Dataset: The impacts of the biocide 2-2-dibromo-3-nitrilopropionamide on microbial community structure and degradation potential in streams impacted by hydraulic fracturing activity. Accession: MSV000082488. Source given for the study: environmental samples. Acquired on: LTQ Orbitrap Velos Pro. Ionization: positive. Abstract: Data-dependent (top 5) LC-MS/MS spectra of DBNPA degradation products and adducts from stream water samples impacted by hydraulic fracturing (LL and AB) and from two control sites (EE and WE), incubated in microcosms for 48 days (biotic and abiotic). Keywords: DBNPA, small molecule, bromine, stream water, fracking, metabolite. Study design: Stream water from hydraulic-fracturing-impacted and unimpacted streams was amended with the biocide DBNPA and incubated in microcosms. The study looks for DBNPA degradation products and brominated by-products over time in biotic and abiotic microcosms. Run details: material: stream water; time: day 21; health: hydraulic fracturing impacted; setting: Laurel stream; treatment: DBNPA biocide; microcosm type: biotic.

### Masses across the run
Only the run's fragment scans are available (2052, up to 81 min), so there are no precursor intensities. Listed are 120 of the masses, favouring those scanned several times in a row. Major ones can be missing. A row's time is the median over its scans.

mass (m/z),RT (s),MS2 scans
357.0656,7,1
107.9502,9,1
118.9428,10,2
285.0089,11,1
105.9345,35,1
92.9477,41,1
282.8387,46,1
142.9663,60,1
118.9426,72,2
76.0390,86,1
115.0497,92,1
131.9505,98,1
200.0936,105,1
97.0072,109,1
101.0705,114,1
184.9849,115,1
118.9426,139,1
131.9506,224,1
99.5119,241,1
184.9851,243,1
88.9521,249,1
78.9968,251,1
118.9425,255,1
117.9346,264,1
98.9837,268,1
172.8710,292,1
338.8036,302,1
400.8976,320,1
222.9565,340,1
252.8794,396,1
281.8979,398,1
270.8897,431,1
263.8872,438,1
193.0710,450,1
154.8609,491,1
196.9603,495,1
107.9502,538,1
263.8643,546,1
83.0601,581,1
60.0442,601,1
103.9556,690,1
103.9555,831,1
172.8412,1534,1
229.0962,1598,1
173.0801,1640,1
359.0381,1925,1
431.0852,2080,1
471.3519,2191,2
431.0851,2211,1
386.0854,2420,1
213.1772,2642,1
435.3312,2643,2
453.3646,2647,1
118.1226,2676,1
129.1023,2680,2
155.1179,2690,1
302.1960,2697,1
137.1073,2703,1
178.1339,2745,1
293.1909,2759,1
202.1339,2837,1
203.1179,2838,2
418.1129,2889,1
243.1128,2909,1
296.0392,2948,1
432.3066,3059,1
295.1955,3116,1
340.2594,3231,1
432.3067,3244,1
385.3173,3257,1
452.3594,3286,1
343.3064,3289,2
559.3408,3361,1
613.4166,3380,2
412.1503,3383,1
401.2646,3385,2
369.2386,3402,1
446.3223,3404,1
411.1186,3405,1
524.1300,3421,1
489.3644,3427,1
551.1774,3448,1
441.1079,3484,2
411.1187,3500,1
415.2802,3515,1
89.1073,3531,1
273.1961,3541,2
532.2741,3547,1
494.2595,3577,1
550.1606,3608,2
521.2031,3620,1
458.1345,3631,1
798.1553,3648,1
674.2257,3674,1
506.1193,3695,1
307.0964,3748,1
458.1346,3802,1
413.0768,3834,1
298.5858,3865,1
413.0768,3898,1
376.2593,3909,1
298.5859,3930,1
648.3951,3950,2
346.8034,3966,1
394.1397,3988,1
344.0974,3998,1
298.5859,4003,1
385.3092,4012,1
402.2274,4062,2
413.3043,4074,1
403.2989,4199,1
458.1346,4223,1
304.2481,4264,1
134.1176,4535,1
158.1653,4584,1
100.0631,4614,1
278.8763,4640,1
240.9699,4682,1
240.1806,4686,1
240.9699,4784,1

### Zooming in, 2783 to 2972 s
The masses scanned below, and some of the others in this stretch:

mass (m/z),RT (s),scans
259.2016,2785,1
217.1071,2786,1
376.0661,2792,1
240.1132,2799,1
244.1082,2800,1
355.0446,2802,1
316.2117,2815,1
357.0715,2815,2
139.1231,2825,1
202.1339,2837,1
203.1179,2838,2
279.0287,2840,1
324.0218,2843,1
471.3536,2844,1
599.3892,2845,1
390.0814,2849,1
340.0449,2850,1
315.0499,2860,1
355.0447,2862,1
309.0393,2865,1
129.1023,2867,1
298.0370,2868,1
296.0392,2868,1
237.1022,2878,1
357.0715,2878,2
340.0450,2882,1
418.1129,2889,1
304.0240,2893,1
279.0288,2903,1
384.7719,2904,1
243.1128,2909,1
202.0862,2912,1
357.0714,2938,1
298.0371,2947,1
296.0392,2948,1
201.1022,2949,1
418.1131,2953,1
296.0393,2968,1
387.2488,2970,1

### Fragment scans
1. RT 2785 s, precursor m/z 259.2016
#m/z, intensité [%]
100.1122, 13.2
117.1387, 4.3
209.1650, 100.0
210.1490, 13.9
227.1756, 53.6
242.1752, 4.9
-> Ion C13H27N2O3+, likely [M+H]+ of C13H26N2O3; structure open. Likely class: Fatty Acyls.
Candidates for C13H26N2O3 [M+H]+, with the chance of each:
methyl 6-(6-aminohexylamino)-6-oxohexanoate, COC(=O)CCCCC(=O)NCCCCCCN, p=47%
7-(6-aminohexylamino)-7-oxoheptanoic acid, NCCCCCCNC(=O)CCCCCC(=O)O, p=9%
not listed, p=44%
Fragment ions:
242.1752: C13H24NO3+ loss of NH3
227.1756: C12H23N2O2+ loss of CH4O
210.1490: C12H20NO2+
209.1650: C12H21N2O+
117.1387: C6H17N2+ loss of C7H10O3
100.1122: C6H14N+ loss of C7H13NO3

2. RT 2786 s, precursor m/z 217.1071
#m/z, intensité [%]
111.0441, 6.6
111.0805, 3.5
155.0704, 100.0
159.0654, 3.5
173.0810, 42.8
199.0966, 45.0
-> Ion formula probably C10H17O5+. The call may need more than this one scan.
Candidates, with the chance of each:
bis(2-hydroxyethyl) hexanedioate, O=C(CCCCC(=O)OCCO)OCCO as [M+H-H2O]+, p=10%
Lactone G (AA-DEG), O=C1CCCCC(=O)OCCOCCO1 as [M+H]+, p=10%
6-[2-(2-hydroxyethoxy)ethoxy]-6-oxohexanoic acid, O=C(O)CCCCC(=O)OCCOCCO as [M+H-H2O]+, p=7%
not listed, p=73%
Fragment ions:
199.0966: C10H15O4+ loss of H2O
173.0810: C8H13O4+ loss of C2H4O
155.0704: C8H11O3+ loss of C2H6O2
111.0441: C6H7O2+ loss of C4H10O3

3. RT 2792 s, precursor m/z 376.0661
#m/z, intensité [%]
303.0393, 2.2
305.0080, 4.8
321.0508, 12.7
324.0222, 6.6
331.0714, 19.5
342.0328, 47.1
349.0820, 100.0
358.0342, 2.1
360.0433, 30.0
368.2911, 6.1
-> Likely metal adduct ion.

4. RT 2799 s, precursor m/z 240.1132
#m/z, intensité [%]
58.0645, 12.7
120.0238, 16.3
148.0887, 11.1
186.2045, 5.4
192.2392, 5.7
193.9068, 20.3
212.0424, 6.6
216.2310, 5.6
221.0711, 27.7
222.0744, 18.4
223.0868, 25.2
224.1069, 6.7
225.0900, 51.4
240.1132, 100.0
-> Ion formula probably C14H14N3O+.

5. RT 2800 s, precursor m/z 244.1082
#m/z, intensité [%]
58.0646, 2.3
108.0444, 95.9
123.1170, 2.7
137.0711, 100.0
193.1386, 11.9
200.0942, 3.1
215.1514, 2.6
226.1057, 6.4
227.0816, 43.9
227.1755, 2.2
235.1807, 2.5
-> Ion C13H14N3O2+, likely [M+H]+ of C13H13N3O2; structure open.
Candidates for C13H13N3O2 [M+H]+, with the chance of each:
2-amino-5-(4-aminophenoxy)benzamide, NC(=O)c1cc(Oc2ccc(N)cc2)ccc1N, p=14%
not listed, p=86%
Fragment ions:
227.0816: C13H11N2O2+ loss of NH3
137.0711: C7H9N2O+ loss of C6H5NO
108.0444: C6H6NO+ loss of C7H8N2O

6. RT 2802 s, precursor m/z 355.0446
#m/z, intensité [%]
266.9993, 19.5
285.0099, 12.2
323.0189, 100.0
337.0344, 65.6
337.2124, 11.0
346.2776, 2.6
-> Ranked ion formulas (unconfirmed): C19H10ClF2N2O+, score 0.52; C18H11O8+, score 0.48. Top candidate: [M+H]+ of C19H9ClF2N2O. Neutral losses: H2O to 337.0344, CH4O to 323.0189.

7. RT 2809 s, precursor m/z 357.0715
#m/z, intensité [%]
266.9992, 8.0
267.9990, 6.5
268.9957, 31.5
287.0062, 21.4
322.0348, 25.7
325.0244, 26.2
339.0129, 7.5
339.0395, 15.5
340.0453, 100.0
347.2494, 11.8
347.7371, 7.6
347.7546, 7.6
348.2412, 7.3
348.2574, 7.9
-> Ranked ion formulas (unconfirmed): C17H13N2O7+, score 0.91. Top candidate: [M+H]+ of C17H12N2O7. Neutral losses: NH3 to 340.0453, H2O + NH3 to 322.0348.

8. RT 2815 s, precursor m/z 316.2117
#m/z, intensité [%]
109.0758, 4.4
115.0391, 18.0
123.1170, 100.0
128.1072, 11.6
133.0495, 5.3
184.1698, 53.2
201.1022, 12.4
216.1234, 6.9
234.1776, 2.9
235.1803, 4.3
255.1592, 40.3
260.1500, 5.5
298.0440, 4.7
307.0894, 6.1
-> Ion C16H30NO5+, likely [M+H]+ of C16H29NO5; structure open. Likely class: Fatty Acyls.
Candidates for C16H29NO5 [M+H]+, with the chance of each:
COC(=O)CCC(=O)OCCN1C(C)(C)CC(O)CC1(C)C, p=44%
C=C(CC(=O)OC)OOCCN1C(C)(C)CC(O)CC1(C)C, p=12%
COC(=O)CCC(=O)OCCN1C(C)(C)CCC(O)C1(C)C, p=4%
not listed, p=40%
Fragment ions:
260.1500: C12H22NO5+ loss of C4H8
255.1592: C14H23O4+ loss of C2H7NO
216.1234: C10H18NO4+ loss of C6H12O
184.1698: C11H22NO+ loss of C5H8O4
133.0495: C5H9O4+ loss of C11H21NO
128.1072: C7H14NO+ loss of C9H16O4
123.1170: C9H15+ loss of C7H15NO5
115.0391: C5H7O3+

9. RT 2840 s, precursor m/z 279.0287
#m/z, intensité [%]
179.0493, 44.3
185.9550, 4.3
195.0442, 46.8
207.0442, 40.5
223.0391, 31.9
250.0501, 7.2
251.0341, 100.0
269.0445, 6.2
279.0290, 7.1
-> Ion C16H7O5+, likely [M+H]+ of C16H6O5; structure open.
Candidates for C16H6O5 [M+H]+, with the chance of each:
naphtho[3,2-e][2]benzofuran-1,3,6,11-tetrone, O=c1oc(=O)c2c1ccc1c(=O)c3ccccc3c(=O)c12, p=5%
naphtho[2,3-f][2]benzofuran-1,3,5,10-tetrone, O=c1oc(=O)c2cc3c(=O)c4ccccc4c(=O)c3cc12, p=5%
not listed, p=90%
Fragment ions:
279.0290: C16H7O5+ (precursor)
195.0442: C13H7O2+ loss of C3O3
179.0493: C13H7O+ loss of C3O4

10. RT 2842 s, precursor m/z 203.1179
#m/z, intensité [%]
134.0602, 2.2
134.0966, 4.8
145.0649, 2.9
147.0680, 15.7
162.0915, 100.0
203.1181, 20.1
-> Ion formula C12H15N2O+; adduct and structure open.
Fragment ions:
203.1181: C12H15N2O+ (precursor)
162.0915: C10H12NO+ loss of C2H3N
147.0680: C9H9NO+•
134.0966: C9H12N+ loss of C3H3NO

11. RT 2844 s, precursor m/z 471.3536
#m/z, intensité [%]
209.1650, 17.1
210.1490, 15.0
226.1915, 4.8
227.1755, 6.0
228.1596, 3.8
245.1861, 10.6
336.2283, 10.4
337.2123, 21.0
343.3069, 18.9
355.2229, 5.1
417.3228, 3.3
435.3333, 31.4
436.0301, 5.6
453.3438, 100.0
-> Tentatively NCCCCCCNC(=O)CCCCC(=O)NCCCCCCNC(=O)CCCCC(=O)O or a related isomer (C24H46N4O5, [M+H]+). Likely class: Fatty Acyls.
Candidates for C24H46N4O5 [M+H]+, with the chance of each:
NCCCCCCNC(=O)CCCCC(=O)NCCCCCCNC(=O)CCCCC(=O)O, p=44%
not listed, p=56%
Fragment ions:
453.3438: C24H45N4O4+ loss of H2O
435.3333: C24H43N4O3+ loss of 2 H2O
355.2229: C18H31N2O5+ loss of C6H16N2
343.3069: C18H39N4O2+ loss of C6H8O3
336.2283: C20H32O4+•
245.1861: C12H25N2O3+
227.1755: C12H23N2O2+
226.1915: C12H24N3O+
210.1490: C12H20NO2+
209.1650: C12H21N2O+

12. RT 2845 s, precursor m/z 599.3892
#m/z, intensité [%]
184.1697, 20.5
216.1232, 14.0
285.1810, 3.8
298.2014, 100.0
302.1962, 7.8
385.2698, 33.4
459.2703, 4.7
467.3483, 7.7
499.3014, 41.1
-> Ranked ion formulas (unconfirmed): C31H55N2O9+, score 0.12.

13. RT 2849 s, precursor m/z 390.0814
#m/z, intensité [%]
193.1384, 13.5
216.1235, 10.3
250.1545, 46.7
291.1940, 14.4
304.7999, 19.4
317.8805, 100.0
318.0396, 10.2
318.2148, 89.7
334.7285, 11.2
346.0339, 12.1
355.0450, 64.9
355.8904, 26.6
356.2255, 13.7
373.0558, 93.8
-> Neutral losses: NH3 to 373.0558, H2O + NH3 to 355.0450.

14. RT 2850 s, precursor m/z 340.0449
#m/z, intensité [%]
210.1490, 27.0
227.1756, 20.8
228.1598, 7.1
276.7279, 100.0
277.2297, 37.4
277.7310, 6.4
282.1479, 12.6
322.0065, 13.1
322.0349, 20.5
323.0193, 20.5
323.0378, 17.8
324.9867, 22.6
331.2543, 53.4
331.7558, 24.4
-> Neutral losses: NH3 to 323.0193, H2O to 322.0349.

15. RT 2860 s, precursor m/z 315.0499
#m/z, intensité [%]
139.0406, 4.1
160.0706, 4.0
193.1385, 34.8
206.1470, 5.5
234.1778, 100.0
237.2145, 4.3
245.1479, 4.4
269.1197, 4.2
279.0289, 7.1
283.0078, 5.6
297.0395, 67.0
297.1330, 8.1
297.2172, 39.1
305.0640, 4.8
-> Ion formula probably C16H11O7+. Some main peaks are unassigned, so the spectrum may be mixed.

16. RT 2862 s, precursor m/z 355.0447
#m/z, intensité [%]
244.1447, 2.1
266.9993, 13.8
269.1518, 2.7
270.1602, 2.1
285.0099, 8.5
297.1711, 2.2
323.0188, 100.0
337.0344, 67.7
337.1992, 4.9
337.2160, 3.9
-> Ranked ion formulas (unconfirmed): C18H11O8+, score 0.93. Neutral losses: H2O to 337.0344, CH4O to 323.0188.

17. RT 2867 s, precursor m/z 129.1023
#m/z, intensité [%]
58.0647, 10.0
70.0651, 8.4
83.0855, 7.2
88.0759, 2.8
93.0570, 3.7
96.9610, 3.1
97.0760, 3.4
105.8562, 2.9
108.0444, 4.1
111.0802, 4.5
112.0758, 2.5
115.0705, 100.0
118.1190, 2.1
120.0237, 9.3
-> Ion formula probably C6H13N2O+. Some main peaks are unassigned, so the spectrum may be mixed.

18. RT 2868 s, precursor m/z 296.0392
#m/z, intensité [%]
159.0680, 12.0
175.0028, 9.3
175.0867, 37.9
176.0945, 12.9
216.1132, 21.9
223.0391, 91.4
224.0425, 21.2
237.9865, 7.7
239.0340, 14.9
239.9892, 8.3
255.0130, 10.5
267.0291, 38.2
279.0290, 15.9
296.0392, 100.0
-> Likely calcium adduct ion: CaC12H16O4S+.

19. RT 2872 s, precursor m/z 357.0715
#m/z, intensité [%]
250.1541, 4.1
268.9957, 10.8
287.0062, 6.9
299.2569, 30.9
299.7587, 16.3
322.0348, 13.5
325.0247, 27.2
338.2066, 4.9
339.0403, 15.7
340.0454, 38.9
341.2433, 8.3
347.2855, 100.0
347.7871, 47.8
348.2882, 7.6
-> Neutral losses: NH3 to 340.0454, H2O + NH3 to 322.0348.

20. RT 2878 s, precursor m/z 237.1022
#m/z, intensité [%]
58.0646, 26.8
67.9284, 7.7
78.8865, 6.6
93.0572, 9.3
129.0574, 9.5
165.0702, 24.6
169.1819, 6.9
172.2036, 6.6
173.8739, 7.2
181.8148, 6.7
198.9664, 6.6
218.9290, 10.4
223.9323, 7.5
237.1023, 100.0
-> No confident match or formula.

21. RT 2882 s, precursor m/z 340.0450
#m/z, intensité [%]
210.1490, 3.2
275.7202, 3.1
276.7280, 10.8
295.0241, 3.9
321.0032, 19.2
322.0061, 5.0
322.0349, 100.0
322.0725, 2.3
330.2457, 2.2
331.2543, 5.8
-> Ranked ion formulas (unconfirmed): C17H10NO7+, score 0.73; C9H16N3O7P2+, score 0.20. Top candidate: [M+H]+ of C17H9NO7. Neutral losses: H2O to 322.0349.

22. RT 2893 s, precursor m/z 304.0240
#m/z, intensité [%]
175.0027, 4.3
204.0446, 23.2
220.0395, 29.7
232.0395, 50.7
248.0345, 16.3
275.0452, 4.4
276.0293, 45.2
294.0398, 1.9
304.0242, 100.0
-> Likely metal adduct ion.

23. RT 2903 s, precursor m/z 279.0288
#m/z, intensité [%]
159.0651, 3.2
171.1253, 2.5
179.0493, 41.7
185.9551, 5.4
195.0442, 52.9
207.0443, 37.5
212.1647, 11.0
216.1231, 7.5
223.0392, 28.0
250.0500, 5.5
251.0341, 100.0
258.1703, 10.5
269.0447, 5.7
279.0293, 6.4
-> Ion C16H7O5+, likely [M+H]+ of C16H6O5; structure open.
Candidates for C16H6O5 [M+H]+, with the chance of each:
naphtho[3,2-e][2]benzofuran-1,3,6,11-tetrone, O=c1oc(=O)c2c1ccc1c(=O)c3ccccc3c(=O)c12, p=5%
naphtho[2,3-f][2]benzofuran-1,3,5,10-tetrone, O=c1oc(=O)c2cc3c(=O)c4ccccc4c(=O)c3cc12, p=5%
not listed, p=90%
Fragment ions:
279.0293: C16H7O5+ (precursor)
195.0442: C13H7O2+ loss of C3O3
179.0493: C13H7O+ loss of C3O4

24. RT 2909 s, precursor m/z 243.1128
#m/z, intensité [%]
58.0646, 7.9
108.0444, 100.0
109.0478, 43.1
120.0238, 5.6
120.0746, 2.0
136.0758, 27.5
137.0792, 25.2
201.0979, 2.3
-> Ion C14H15N2O2+, likely [M+H]+ of C14H14N2O2; structure open.
Candidates for C14H14N2O2 [M+H]+, with the chance of each:
2-ethyl-4-[(4-hydroxyphenyl)diazenyl]phenol, CCc1cc(N=Nc2ccc(O)cc2)ccc1O, p=4%
N-[4-(4-aminophenoxy)phenyl]acetamide, CC(=O)Nc1ccc(Oc2ccc(N)cc2)cc1, p=4%
4-[(4-hydroxyphenyl)diazenyl]-2,6-dimethylphenol, Cc1cc(N=Nc2ccc(O)cc2)cc(C)c1O, p=3%
not listed, p=89%
Fragment ions:
136.0758: C8H10NO+ loss of C6H5NO
108.0444: C6H6NO+ loss of C8H9NO
58.0646: C3H8N+ loss of C11H7NO2

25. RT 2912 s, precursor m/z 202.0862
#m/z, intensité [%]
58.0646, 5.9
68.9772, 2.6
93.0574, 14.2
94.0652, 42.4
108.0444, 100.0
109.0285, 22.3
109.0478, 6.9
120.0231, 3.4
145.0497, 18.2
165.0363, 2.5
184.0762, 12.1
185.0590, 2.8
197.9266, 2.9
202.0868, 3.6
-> Ion C12H12NO2+, likely [M+H]+ of C12H11NO2; structure open. Likely class: Benzene and substituted derivatives.
Candidates for C12H11NO2 [M+H]+, with the chance of each:
4-(4-aminophenoxy)phenol, Nc1ccc(Oc2ccc(O)cc2)cc1 (in silico), p=11%
not listed, p=89%
Fragment ions:
202.0868: C12H12NO2+ (precursor)
184.0762: C12H10NO+ loss of H2O
109.0285: C6H5O2+ loss of C6H7N
108.0444: C6H6NO+ loss of C6H6O
94.0652: C6H8N+ loss of C6H4O2
93.0574: C6H7N+•

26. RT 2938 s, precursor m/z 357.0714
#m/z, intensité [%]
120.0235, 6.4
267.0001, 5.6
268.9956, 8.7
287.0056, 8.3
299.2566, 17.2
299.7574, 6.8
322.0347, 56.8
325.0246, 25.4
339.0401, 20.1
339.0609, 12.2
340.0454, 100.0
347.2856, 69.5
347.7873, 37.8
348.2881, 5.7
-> Neutral losses: NH3 to 340.0454, H2O to 339.0609, H2O + NH3 to 322.0347.

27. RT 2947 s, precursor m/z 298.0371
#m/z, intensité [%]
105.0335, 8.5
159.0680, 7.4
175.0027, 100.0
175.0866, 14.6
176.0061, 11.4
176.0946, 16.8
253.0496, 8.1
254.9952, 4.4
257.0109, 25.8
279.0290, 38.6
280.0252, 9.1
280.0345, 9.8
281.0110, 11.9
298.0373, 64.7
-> Likely calcium adduct ion: CaC8H17NO6Cl+.

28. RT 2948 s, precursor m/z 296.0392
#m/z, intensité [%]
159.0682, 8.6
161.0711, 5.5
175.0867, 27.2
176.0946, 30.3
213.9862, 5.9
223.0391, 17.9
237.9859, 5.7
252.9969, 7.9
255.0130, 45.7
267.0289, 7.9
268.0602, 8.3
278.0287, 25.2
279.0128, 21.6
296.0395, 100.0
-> Likely calcium adduct ion: CaC12H16O4S+.

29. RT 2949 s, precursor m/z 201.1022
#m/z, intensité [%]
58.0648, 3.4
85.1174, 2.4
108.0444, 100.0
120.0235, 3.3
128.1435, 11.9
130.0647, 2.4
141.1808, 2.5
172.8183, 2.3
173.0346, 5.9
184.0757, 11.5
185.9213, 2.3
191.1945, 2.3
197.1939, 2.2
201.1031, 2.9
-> [M+H]+ of C12H12N2O; best candidate, uncertain: 4,4`-Oxydianiline, Nc1ccc(Oc2ccc(N)cc2)cc1. The call may need more than this one scan.
Candidates for C12H12N2O [M+H]+, with the chance of each:
4,4`-Oxydianiline, Nc1ccc(Oc2ccc(N)cc2)cc1, p=63%
not listed, p=37%
Fragment ions:
201.1031: C12H13N2O+ (precursor)
184.0757: C12H10NO+ loss of NH3
108.0444: C6H6NO+ loss of C6H7N

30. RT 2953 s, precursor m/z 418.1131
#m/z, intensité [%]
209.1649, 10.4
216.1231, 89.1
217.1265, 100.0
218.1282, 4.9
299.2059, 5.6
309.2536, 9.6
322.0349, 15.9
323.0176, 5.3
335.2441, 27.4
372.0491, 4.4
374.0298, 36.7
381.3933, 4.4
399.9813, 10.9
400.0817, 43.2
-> Ranked ion formulas (unconfirmed): C21H24NO4S2+, score 0.19.

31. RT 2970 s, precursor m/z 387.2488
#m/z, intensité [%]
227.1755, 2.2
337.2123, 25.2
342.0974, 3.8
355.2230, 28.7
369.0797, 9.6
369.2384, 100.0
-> Ion C19H35N2O6+, likely [M+H]+ of C19H34N2O6; structure open.
Candidates for C19H34N2O6 [M+H]+, with the chance of each:
COC(=O)CCCCC(=O)NCCCCCCNC(=O)CCCCC(=O)O (in silico), p=14%
not listed, p=86%
Fragment ions:
369.2384: C19H33N2O5+ loss of H2O
355.2230: C18H31N2O5+ loss of CH4O
337.2123: C18H29N2O4+

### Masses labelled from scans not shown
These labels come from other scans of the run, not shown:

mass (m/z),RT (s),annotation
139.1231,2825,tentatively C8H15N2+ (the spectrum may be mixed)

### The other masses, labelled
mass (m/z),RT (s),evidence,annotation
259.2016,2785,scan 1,probably C13H26N2O3 [M+H]+
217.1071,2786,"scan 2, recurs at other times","tentatively C10H17O5+ (perhaps background, or a peak's tail)"
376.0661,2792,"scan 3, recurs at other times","probably a metal adduct ion (perhaps background, or a peak's tail)"
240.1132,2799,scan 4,tentatively C14H14N3O+
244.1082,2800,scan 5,probably C13H13N3O2 [M+H]+
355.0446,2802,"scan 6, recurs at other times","unknown (perhaps background, or a peak's tail)"
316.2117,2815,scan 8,probably C16H29NO5 [M+H]+
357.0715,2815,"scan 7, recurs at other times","unknown (perhaps background, or a peak's tail)"
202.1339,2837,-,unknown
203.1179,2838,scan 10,C12H15N2O+
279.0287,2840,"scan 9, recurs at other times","probably C16H6O5 [M+H]+ (perhaps background, or a peak's tail)"
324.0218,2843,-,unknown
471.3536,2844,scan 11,"tentatively NCCCCCCNC(=O)CCCCC(=O)NCCCCCCNC(=O)CCCCC(=O)O or an isomer, C24H46N4O5 [M+H]+, usually a lab contaminant"
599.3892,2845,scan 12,unknown
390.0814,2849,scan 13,unknown
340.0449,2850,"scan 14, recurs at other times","unknown (perhaps background, or a peak's tail)"
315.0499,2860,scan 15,tentatively C16H11O7+ (the spectrum may be mixed)
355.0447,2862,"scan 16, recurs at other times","unknown (perhaps background, or a peak's tail)"
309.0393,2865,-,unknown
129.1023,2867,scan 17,tentatively C6H13N2O+ (the spectrum may be mixed)
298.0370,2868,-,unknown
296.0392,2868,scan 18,probably a calcium adduct ion
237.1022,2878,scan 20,unknown
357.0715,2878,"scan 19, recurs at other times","unknown (perhaps background, or a peak's tail)"
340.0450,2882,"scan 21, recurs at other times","unknown (perhaps background, or a peak's tail)"
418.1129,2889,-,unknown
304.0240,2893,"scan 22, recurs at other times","probably a metal adduct ion (perhaps background, or a peak's tail)"
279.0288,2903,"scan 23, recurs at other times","probably C16H6O5 [M+H]+ (perhaps background, or a peak's tail)"
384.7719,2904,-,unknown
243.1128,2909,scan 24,probably C14H14N2O2 [M+H]+
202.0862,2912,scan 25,probably C12H11NO2 [M+H]+
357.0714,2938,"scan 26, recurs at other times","unknown (perhaps background, or a peak's tail)"
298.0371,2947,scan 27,probably a calcium adduct ion
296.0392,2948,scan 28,probably a calcium adduct ion
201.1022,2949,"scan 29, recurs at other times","tentatively 4,4`-Oxydianiline, C12H12N2O [M+H]+, usually a lab contaminant (perhaps background, or a peak's tail)"
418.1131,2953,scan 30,unknown
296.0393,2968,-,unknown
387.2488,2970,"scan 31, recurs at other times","probably C19H34N2O6 [M+H]+ (perhaps background, or a peak's tail)"